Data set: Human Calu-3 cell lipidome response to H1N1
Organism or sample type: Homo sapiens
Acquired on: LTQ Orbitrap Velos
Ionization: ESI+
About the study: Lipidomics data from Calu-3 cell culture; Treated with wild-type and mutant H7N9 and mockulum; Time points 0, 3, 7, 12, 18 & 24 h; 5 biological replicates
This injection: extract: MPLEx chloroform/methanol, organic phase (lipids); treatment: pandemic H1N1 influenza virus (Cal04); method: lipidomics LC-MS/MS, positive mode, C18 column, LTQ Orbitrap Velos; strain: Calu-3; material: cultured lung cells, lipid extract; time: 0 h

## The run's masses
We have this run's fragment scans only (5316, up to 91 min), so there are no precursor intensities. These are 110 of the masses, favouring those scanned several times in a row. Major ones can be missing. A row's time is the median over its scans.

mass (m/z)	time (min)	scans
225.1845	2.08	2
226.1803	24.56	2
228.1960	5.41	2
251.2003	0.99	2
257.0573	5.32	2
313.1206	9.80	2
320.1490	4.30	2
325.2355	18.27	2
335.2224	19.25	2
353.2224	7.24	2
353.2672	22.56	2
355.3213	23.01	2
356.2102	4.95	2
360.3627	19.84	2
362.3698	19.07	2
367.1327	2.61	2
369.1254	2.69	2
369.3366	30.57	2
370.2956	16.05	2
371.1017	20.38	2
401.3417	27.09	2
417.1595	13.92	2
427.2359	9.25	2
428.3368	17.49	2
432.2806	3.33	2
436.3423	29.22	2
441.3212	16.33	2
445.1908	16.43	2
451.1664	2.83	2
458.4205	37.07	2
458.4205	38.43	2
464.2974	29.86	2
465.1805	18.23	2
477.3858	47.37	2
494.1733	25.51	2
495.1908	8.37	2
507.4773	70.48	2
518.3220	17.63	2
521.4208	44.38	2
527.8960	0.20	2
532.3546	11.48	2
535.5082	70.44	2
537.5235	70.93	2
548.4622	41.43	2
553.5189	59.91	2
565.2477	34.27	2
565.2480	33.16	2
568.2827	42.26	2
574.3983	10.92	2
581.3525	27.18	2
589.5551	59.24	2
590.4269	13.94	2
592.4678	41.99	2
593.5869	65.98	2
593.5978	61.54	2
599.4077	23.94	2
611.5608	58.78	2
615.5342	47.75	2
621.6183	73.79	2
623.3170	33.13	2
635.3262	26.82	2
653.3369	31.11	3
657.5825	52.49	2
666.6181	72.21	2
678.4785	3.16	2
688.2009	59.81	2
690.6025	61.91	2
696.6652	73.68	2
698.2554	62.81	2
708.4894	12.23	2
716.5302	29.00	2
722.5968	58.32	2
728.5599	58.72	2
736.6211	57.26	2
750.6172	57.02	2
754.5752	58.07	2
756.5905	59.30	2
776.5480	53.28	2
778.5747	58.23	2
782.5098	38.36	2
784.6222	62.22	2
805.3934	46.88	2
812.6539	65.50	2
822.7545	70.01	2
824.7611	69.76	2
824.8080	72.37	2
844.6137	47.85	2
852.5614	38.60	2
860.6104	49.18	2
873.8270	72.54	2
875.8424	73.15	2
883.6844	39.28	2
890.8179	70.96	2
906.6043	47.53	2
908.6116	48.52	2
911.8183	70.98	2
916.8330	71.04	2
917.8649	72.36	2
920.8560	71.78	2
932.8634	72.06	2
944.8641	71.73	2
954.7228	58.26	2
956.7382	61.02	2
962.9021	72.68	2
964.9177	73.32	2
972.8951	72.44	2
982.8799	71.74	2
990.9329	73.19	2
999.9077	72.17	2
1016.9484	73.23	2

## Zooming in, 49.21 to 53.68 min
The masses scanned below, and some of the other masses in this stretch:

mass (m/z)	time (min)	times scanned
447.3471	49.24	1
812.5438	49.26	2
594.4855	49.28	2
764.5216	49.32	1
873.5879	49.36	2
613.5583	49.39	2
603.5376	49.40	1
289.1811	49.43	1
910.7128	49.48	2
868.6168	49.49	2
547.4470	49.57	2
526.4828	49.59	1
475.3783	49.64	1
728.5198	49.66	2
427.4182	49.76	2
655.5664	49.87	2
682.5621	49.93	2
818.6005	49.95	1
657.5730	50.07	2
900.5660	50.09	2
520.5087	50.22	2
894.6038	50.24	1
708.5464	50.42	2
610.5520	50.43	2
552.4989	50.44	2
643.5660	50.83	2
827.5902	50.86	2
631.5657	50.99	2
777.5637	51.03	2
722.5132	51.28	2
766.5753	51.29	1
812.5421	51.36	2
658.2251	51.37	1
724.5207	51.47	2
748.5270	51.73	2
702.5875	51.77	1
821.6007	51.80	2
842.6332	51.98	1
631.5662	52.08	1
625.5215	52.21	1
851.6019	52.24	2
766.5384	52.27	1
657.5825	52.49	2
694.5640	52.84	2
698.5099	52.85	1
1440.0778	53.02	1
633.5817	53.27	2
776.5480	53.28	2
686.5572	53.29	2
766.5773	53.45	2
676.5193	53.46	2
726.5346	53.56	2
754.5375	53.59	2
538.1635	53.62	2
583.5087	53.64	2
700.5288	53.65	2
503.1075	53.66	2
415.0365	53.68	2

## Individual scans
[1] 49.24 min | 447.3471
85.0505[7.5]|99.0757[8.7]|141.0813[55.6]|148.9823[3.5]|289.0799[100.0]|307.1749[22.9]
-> Ion formula probably C28H47O4+. A better scan would help confirm this. Much of the strong signal is not assigned to this ion.

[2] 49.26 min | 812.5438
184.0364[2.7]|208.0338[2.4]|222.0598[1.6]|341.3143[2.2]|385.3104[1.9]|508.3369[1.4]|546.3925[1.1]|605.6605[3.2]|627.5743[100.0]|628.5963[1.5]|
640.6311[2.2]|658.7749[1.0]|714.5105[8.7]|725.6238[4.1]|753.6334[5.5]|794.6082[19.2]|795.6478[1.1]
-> Ion formula probably C44H79NO10P+.

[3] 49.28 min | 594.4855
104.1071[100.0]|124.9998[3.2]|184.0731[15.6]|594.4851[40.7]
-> Composition C32H69NO6P+; not identified further. Class: Glycerophospholipids.
Assigned peaks:
104.1071: C5H14NO+
184.0731: C5H15NO4P+
594.4851: C32H69NO6P+ precursor

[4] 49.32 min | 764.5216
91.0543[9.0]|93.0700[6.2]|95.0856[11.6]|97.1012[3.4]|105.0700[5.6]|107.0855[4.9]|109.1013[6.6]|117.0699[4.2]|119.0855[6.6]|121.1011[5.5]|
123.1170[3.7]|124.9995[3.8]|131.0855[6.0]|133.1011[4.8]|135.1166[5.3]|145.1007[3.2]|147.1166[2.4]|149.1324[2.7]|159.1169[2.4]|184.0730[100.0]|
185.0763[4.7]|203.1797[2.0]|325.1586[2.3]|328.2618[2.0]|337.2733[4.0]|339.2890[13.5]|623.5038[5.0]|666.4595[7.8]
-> Composition C43H75NO8P+; not identified further. Class: Glycerophospholipids.
Assigned peaks:
91.0543: C7H7+
93.0700: C7H9+
95.0856: C7H11+
105.0700: C8H9+
107.0855: C8H11+
109.1013: C8H13+
117.0699: C9H9+
119.0855: C9H11+
121.1011: C9H13+
131.0855: C10H11+
133.1011: C10H13+
135.1166: C10H15+
184.0730: C5H15NO4P+
339.2890: C21H39O3+
623.5038: C41H67O4+

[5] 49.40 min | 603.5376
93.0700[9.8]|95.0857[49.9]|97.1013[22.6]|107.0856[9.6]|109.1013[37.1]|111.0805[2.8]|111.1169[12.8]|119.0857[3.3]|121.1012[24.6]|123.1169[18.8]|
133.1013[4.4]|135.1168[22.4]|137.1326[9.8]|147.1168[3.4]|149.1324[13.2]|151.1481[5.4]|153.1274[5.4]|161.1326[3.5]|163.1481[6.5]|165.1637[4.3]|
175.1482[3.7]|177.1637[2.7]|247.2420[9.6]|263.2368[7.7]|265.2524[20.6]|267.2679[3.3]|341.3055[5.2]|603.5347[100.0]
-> Likely formula C39H72O5 ([M+H-H2O]+, ion C39H71O4+). Class: Glycerolipids.
Assigned peaks:
93.0700: C7H9+
95.0857: C7H11+
97.1013: C7H13+
107.0856: C8H11+
109.1013: C8H13+
111.0805: C7H11O+
111.1169: C8H15+
119.0857: C9H11+
121.1012: C9H13+
123.1169: C9H15+
133.1013: C10H13+
135.1168: C10H15+
137.1326: C10H17+
147.1168: C11H15+
149.1324: C11H17+
151.1481: C11H19+
153.1274: C10H17O+
161.1326: C12H17+
163.1481: C12H19+
165.1637: C12H21+
175.1482: C13H19+
177.1637: C13H21+
247.2420: C18H31+
263.2368: C18H31O+
265.2524: C18H33O+
267.2679: C18H35O+
341.3055: C21H41O3+
603.5347: C39H71O4+ precursor

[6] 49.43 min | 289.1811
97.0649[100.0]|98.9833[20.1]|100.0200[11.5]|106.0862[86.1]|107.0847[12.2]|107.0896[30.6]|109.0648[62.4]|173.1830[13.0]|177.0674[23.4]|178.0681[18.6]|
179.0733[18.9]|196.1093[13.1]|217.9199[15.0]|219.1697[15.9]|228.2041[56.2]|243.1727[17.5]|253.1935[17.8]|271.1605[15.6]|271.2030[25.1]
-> Low-mass fragments fit 109.0648 C7H9O+, 97.0649 C6H9O+.

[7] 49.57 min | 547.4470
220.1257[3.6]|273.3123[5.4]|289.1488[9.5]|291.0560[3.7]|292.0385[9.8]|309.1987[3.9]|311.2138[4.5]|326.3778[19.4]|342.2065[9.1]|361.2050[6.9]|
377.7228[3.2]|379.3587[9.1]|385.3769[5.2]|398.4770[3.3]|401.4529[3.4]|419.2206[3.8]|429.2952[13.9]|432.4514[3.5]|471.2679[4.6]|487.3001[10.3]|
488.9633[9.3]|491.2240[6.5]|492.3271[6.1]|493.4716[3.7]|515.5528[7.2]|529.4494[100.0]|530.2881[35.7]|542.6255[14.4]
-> Ion formula probably C33H59N2O4+. A better scan would help confirm this.

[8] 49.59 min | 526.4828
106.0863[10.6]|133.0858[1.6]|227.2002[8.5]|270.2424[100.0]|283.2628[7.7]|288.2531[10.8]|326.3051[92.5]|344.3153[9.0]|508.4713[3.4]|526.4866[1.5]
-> Composition C32H64NO4+; not identified further. Class: Fatty Acyls.
Assigned peaks:
106.0863: C4H12NO2+
227.2002: C14H27O2+
270.2424: C16H32NO2+
283.2628: C18H35O2+
288.2531: C16H34NO3+
326.3051: C20H40NO2+
344.3153: C20H42NO3+
526.4866: C32H64NO4+ precursor

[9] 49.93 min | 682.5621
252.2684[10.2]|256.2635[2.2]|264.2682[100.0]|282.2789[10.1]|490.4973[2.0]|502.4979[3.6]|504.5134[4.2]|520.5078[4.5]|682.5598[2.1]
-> Likely formula C40H77NO8 ([M+H-H2O]+, ion C40H76NO7+). Class: Sphingolipids.
Assigned peaks:
252.2684: C17H34N+
264.2682: C18H34N+
282.2789: C18H36NO+
504.5134: C34H66NO+
520.5078: C34H66NO2+
682.5598: C40H76NO7+ precursor

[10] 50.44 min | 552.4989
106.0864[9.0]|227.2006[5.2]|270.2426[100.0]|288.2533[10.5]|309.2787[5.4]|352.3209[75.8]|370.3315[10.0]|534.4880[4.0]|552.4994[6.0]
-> Likely formula C34H65NO4 ([M+H]+, ion C34H66NO4+). Class: Fatty Acyls.
Assigned peaks:
106.0864: C4H12NO2+
227.2006: C14H27O2+
270.2426: C16H32NO2+
288.2533: C16H34NO3+
309.2787: C20H37O2+
352.3209: C22H42NO2+
370.3315: C22H44NO3+
552.4994: C34H66NO4+ precursor
Chance of each structure for C34H65NO4 [M+H]+:
CCCCCCCCC=CCCCCCCCC(=O)OCCN(CCO)C(=O)CCCCCCCCCCC (in silico): 16%
CCCCCCCCC=CCCCCCCCC(=O)N(CCO)CCOC(=O)CCCCCCCCCCC (in silico): 3%
something else: 81%

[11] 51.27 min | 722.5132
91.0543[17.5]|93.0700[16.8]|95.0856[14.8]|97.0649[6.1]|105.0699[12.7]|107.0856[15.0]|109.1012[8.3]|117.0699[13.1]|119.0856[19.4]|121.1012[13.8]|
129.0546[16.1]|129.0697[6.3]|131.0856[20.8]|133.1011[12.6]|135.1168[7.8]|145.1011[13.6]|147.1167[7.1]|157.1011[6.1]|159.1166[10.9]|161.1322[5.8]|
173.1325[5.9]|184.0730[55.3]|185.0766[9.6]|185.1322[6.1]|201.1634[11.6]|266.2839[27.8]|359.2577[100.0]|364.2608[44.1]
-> Composition C41H73NO7P+; not identified further. Class: Glycerophospholipids.
Assigned peaks:
91.0543: C7H7+
93.0700: C7H9+
95.0856: C7H11+
97.0649: C6H9O+
105.0699: C8H9+
107.0856: C8H11+
109.1012: C8H13+
117.0699: C9H9+
119.0856: C9H11+
121.1012: C9H13+
129.0546: C6H9O3+
129.0697: C10H9+
131.0856: C10H11+
133.1011: C10H13+
135.1168: C10H15+
145.1011: C11H13+
147.1167: C11H15+
157.1011: C12H13+
159.1166: C12H15+
161.1322: C12H17+
173.1325: C13H17+
184.0730: C5H15NO4P+
185.1322: C14H17+
201.1634: C15H21+
266.2839: C18H36N+
359.2577: C23H35O3+
364.2608: C18H39NO4P+

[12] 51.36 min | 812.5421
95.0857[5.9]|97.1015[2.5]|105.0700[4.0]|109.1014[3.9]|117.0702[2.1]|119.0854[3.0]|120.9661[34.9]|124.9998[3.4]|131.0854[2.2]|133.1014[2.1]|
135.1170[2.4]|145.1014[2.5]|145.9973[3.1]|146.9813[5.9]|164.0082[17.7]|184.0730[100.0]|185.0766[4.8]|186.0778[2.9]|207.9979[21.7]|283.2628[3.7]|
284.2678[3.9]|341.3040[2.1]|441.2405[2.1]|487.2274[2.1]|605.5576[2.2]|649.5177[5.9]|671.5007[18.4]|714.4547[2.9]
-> Likely formula C44H78NO10P ([M+H]+, ion C44H79NO10P+). Class: Glycerophospholipids.
Assigned peaks:
95.0857: C7H11+
184.0730: C5H15NO4P+
671.5007: C38H72O7P+

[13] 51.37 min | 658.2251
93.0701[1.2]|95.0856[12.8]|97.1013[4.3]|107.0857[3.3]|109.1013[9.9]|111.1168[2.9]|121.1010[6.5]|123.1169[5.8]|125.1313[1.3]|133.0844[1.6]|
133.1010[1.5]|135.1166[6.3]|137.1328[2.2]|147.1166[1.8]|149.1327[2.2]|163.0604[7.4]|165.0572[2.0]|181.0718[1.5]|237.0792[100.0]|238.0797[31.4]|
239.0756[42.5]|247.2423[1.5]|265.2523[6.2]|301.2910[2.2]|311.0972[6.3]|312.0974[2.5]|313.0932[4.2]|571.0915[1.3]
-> Ranked ion formulas (unconfirmed): C31H36N3O13+, score 0.12. Low-mass fragments fit 135.1166 C10H15+, 123.1169 C9H15+, 121.1010 C9H13+, 109.1013 C8H13+, 95.0856 C7H11+.

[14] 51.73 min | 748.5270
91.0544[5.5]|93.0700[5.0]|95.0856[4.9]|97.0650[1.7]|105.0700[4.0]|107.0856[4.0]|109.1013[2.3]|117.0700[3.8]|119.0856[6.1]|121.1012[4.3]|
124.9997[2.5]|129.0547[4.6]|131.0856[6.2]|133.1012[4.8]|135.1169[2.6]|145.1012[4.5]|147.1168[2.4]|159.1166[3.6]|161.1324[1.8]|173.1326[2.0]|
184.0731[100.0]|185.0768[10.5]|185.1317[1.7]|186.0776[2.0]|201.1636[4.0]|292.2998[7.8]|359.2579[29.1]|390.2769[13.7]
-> Composition C43H75NO7P+; not identified further. Class: Glycerophospholipids.
Assigned peaks:
91.0544: C7H7+
93.0700: C7H9+
95.0856: C7H11+
107.0856: C8H11+
119.0856: C9H11+
121.1012: C9H13+
129.0547: C6H9O3+
131.0856: C10H11+
133.1012: C10H13+
145.1012: C11H13+
184.0731: C5H15NO4P+
201.1636: C15H21+
292.2998: C20H38N+
359.2579: C23H35O3+
390.2769: C20H41NO4P+

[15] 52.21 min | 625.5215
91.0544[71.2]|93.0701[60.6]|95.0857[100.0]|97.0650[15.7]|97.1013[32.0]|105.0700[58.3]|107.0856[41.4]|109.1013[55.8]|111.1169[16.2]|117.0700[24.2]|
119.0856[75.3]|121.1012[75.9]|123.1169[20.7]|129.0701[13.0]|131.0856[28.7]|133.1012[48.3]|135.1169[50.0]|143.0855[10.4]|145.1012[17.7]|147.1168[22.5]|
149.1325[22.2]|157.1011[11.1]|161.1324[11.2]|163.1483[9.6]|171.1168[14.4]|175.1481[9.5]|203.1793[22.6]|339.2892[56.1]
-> Composition C41H69O4+; not identified further. Class: Glycerolipids.
Assigned peaks:
91.0544: C7H7+
93.0701: C7H9+
95.0857: C7H11+
97.0650: C6H9O+
97.1013: C7H13+
105.0700: C8H9+
107.0856: C8H11+
109.1013: C8H13+
111.1169: C8H15+
117.0700: C9H9+
119.0856: C9H11+
121.1012: C9H13+
123.1169: C9H15+
129.0701: C10H9+
131.0856: C10H11+
133.1012: C10H13+
135.1169: C10H15+
143.0855: C11H11+
145.1012: C11H13+
147.1168: C11H15+
149.1325: C11H17+
157.1011: C12H13+
161.1324: C12H17+
163.1483: C12H19+
171.1168: C13H15+
175.1481: C13H19+
203.1793: C15H23+
339.2892: C21H39O3+

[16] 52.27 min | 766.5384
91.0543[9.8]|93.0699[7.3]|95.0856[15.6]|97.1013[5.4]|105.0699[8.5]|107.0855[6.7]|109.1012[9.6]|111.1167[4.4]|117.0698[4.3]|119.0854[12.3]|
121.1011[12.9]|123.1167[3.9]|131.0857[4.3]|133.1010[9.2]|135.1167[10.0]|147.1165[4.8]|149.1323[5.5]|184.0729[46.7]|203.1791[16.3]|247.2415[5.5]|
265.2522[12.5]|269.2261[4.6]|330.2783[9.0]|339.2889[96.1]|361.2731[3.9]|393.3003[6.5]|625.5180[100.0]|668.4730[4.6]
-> Composition C43H77NO8P+; not identified further. Class: Glycerophospholipids.
Assigned peaks:
91.0543: C7H7+
93.0699: C7H9+
95.0856: C7H11+
97.1013: C7H13+
105.0699: C8H9+
107.0855: C8H11+
109.1012: C8H13+
111.1167: C8H15+
117.0698: C9H9+
119.0854: C9H11+
121.1011: C9H13+
131.0857: C10H11+
133.1010: C10H13+
135.1167: C10H15+
147.1165: C11H15+
149.1323: C11H17+
184.0729: C5H15NO4P+
203.1791: C15H23+
247.2415: C18H31+
265.2522: C18H33O+
269.2261: C20H29+
330.2783: C22H36NO+
339.2889: C21H39O3+
393.3003: C24H41O4+
625.5180: C41H69O4+

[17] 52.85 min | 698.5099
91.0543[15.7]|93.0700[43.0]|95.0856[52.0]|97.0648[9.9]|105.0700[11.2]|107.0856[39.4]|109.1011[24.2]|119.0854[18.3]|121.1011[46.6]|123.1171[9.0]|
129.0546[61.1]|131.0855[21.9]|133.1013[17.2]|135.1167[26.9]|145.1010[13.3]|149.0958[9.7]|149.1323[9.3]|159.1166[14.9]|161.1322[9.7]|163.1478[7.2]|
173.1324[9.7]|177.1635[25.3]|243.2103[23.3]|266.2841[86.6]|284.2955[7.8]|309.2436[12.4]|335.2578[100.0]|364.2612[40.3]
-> Composition C39H73NO7P+; not identified further. Class: Glycerophospholipids.
Assigned peaks:
91.0543: C7H7+
93.0700: C7H9+
95.0856: C7H11+
97.0648: C6H9O+
105.0700: C8H9+
107.0856: C8H11+
109.1011: C8H13+
119.0854: C9H11+
121.1011: C9H13+
123.1171: C9H15+
129.0546: C6H9O3+
131.0855: C10H11+
133.1013: C10H13+
135.1167: C10H15+
145.1010: C11H13+
149.0958: C10H13O+
149.1323: C11H17+
159.1166: C12H15+
161.1322: C12H17+
163.1478: C12H19+
173.1324: C13H17+
177.1635: C13H21+
243.2103: C18H27+
266.2841: C18H36N+
284.2955: C18H38NO+
309.2436: C19H33O3+
335.2578: C21H35O3+
364.2612: C18H39NO4P+

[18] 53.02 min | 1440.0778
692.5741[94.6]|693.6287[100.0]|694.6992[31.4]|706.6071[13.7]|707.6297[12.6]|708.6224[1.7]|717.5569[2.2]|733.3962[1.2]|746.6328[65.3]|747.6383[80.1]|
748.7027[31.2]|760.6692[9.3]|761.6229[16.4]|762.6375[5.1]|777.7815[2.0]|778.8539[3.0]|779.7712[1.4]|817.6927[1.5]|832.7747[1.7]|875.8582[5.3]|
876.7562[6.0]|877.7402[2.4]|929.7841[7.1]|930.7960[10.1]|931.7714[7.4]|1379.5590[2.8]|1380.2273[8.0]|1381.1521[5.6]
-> Ion formula probably C84H147N2O16+. Another ion of the same compound would help confirm this. Much of the strong signal is not assigned to this ion.

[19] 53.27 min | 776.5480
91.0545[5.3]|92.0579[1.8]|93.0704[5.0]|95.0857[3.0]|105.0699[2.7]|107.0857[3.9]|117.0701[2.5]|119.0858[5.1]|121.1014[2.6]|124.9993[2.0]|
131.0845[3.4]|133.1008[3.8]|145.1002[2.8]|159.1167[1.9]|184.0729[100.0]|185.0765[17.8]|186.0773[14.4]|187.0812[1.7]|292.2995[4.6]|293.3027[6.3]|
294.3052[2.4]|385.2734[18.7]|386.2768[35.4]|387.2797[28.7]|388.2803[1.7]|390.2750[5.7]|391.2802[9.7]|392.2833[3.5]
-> Low-mass fragments fit 119.0858 C9H11+, 91.0545 C7H7+.

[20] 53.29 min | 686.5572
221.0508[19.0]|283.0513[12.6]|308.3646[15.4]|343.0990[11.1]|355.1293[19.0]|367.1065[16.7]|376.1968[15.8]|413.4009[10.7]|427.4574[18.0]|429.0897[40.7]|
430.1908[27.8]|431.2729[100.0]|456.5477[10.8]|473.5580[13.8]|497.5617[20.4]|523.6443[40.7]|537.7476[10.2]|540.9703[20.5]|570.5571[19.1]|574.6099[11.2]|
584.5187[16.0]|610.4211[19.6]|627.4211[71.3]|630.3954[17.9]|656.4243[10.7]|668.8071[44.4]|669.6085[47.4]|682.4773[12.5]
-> Composition C39H76NO8+; not identified further. A better scan would help confirm this.

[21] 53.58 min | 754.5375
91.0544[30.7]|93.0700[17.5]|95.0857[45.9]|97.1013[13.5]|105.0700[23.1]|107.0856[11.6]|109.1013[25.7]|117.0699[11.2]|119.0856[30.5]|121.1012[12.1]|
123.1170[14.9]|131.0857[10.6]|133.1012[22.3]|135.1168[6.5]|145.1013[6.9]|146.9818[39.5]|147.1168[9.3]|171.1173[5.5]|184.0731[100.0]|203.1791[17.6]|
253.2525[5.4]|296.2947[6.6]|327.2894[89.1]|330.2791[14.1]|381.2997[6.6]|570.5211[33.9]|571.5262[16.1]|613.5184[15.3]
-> Composition C42H77NO8P+; not identified further. Class: Glycerophospholipids.
Assigned peaks:
91.0544: C7H7+
93.0700: C7H9+
95.0857: C7H11+
97.1013: C7H13+
105.0700: C8H9+
107.0856: C8H11+
109.1013: C8H13+
117.0699: C9H9+
119.0856: C9H11+
121.1012: C9H13+
123.1170: C9H15+
131.0857: C10H11+
133.1012: C10H13+
135.1168: C10H15+
145.1013: C11H13+
147.1168: C11H15+
171.1173: C13H15+
184.0731: C5H15NO4P+
203.1791: C15H23+
253.2525: C17H33O+
296.2947: C19H38NO+
327.2894: C20H39O3+
330.2791: C22H36NO+
381.2997: C23H41O4+
613.5184: C40H69O4+

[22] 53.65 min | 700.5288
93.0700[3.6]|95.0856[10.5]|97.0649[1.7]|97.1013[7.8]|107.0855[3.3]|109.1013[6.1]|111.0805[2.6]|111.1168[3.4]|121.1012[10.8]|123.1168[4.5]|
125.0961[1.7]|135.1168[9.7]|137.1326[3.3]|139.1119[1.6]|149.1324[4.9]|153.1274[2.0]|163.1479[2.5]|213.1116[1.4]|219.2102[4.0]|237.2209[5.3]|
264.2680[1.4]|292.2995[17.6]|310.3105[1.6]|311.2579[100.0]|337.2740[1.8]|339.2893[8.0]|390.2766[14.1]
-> Lipid PE O-34:3 (C39H74NO7P, [M+H]+); chains and positions are not fixed.
Assigned peaks:
95.0856: C7H11+
97.1013: C7H13+
109.1013: C8H13+
121.1012: C9H13+
123.1168: C9H15+
135.1168: C10H15+
149.1324: C11H17+
237.2209: C16H29O+
292.2995: C20H38N+
311.2579: C19H35O3+
339.2893: C21H39O3+
390.2766: C20H41NO4P+

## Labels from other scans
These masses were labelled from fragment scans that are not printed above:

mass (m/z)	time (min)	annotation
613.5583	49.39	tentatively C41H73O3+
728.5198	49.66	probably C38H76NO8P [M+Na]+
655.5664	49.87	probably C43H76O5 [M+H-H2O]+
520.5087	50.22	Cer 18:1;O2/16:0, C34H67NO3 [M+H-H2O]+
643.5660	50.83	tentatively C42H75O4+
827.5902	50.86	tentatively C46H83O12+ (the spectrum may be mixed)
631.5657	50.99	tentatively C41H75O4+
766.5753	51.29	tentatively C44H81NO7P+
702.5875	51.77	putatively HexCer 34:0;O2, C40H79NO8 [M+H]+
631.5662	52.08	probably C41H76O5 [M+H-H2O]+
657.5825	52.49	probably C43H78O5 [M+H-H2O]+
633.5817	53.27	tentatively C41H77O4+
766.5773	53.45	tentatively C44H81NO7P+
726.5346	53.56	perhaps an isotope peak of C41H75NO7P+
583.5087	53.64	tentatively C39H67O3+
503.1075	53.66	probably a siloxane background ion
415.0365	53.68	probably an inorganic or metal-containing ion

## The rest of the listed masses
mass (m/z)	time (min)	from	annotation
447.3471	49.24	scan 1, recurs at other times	tentatively C28H47O4+ (the spectrum may be mixed) (perhaps background, or a peak's tail)
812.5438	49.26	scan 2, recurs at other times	tentatively C44H79NO10P+ (perhaps background, or a peak's tail)
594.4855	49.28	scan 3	C32H69NO6P+
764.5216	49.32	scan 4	C43H75NO8P+
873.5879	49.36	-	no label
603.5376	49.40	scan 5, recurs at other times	probably C39H72O5 [M+H-H2O]+ (perhaps background, or a peak's tail)
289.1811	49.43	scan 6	no label
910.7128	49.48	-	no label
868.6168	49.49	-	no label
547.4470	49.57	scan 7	tentatively C33H59N2O4+
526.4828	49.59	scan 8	C32H64NO4+
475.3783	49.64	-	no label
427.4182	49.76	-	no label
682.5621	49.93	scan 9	probably C40H77NO8 [M+H-H2O]+
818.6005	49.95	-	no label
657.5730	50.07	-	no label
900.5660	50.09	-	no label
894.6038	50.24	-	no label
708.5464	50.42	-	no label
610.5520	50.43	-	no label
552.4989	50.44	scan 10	probably C34H65NO4 [M+H]+
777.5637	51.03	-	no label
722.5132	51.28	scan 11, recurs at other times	C41H73NO7P+ (perhaps background, or a peak's tail)
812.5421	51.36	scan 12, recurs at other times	probably C44H78NO10P [M+H]+ (perhaps background, or a peak's tail)
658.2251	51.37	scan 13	no label
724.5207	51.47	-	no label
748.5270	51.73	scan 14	C43H75NO7P+
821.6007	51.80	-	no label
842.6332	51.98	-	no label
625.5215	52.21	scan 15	C41H69O4+
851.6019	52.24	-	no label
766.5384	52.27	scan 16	C43H77NO8P+
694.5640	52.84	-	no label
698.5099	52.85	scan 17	C39H73NO7P+
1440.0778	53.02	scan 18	tentatively C84H147N2O16+ (the spectrum may be mixed)
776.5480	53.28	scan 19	no label
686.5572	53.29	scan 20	probably C39H76NO8+
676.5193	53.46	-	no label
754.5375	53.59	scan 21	C42H77NO8P+
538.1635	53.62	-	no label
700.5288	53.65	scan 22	PE O-34:3, C39H74NO7P [M+H]+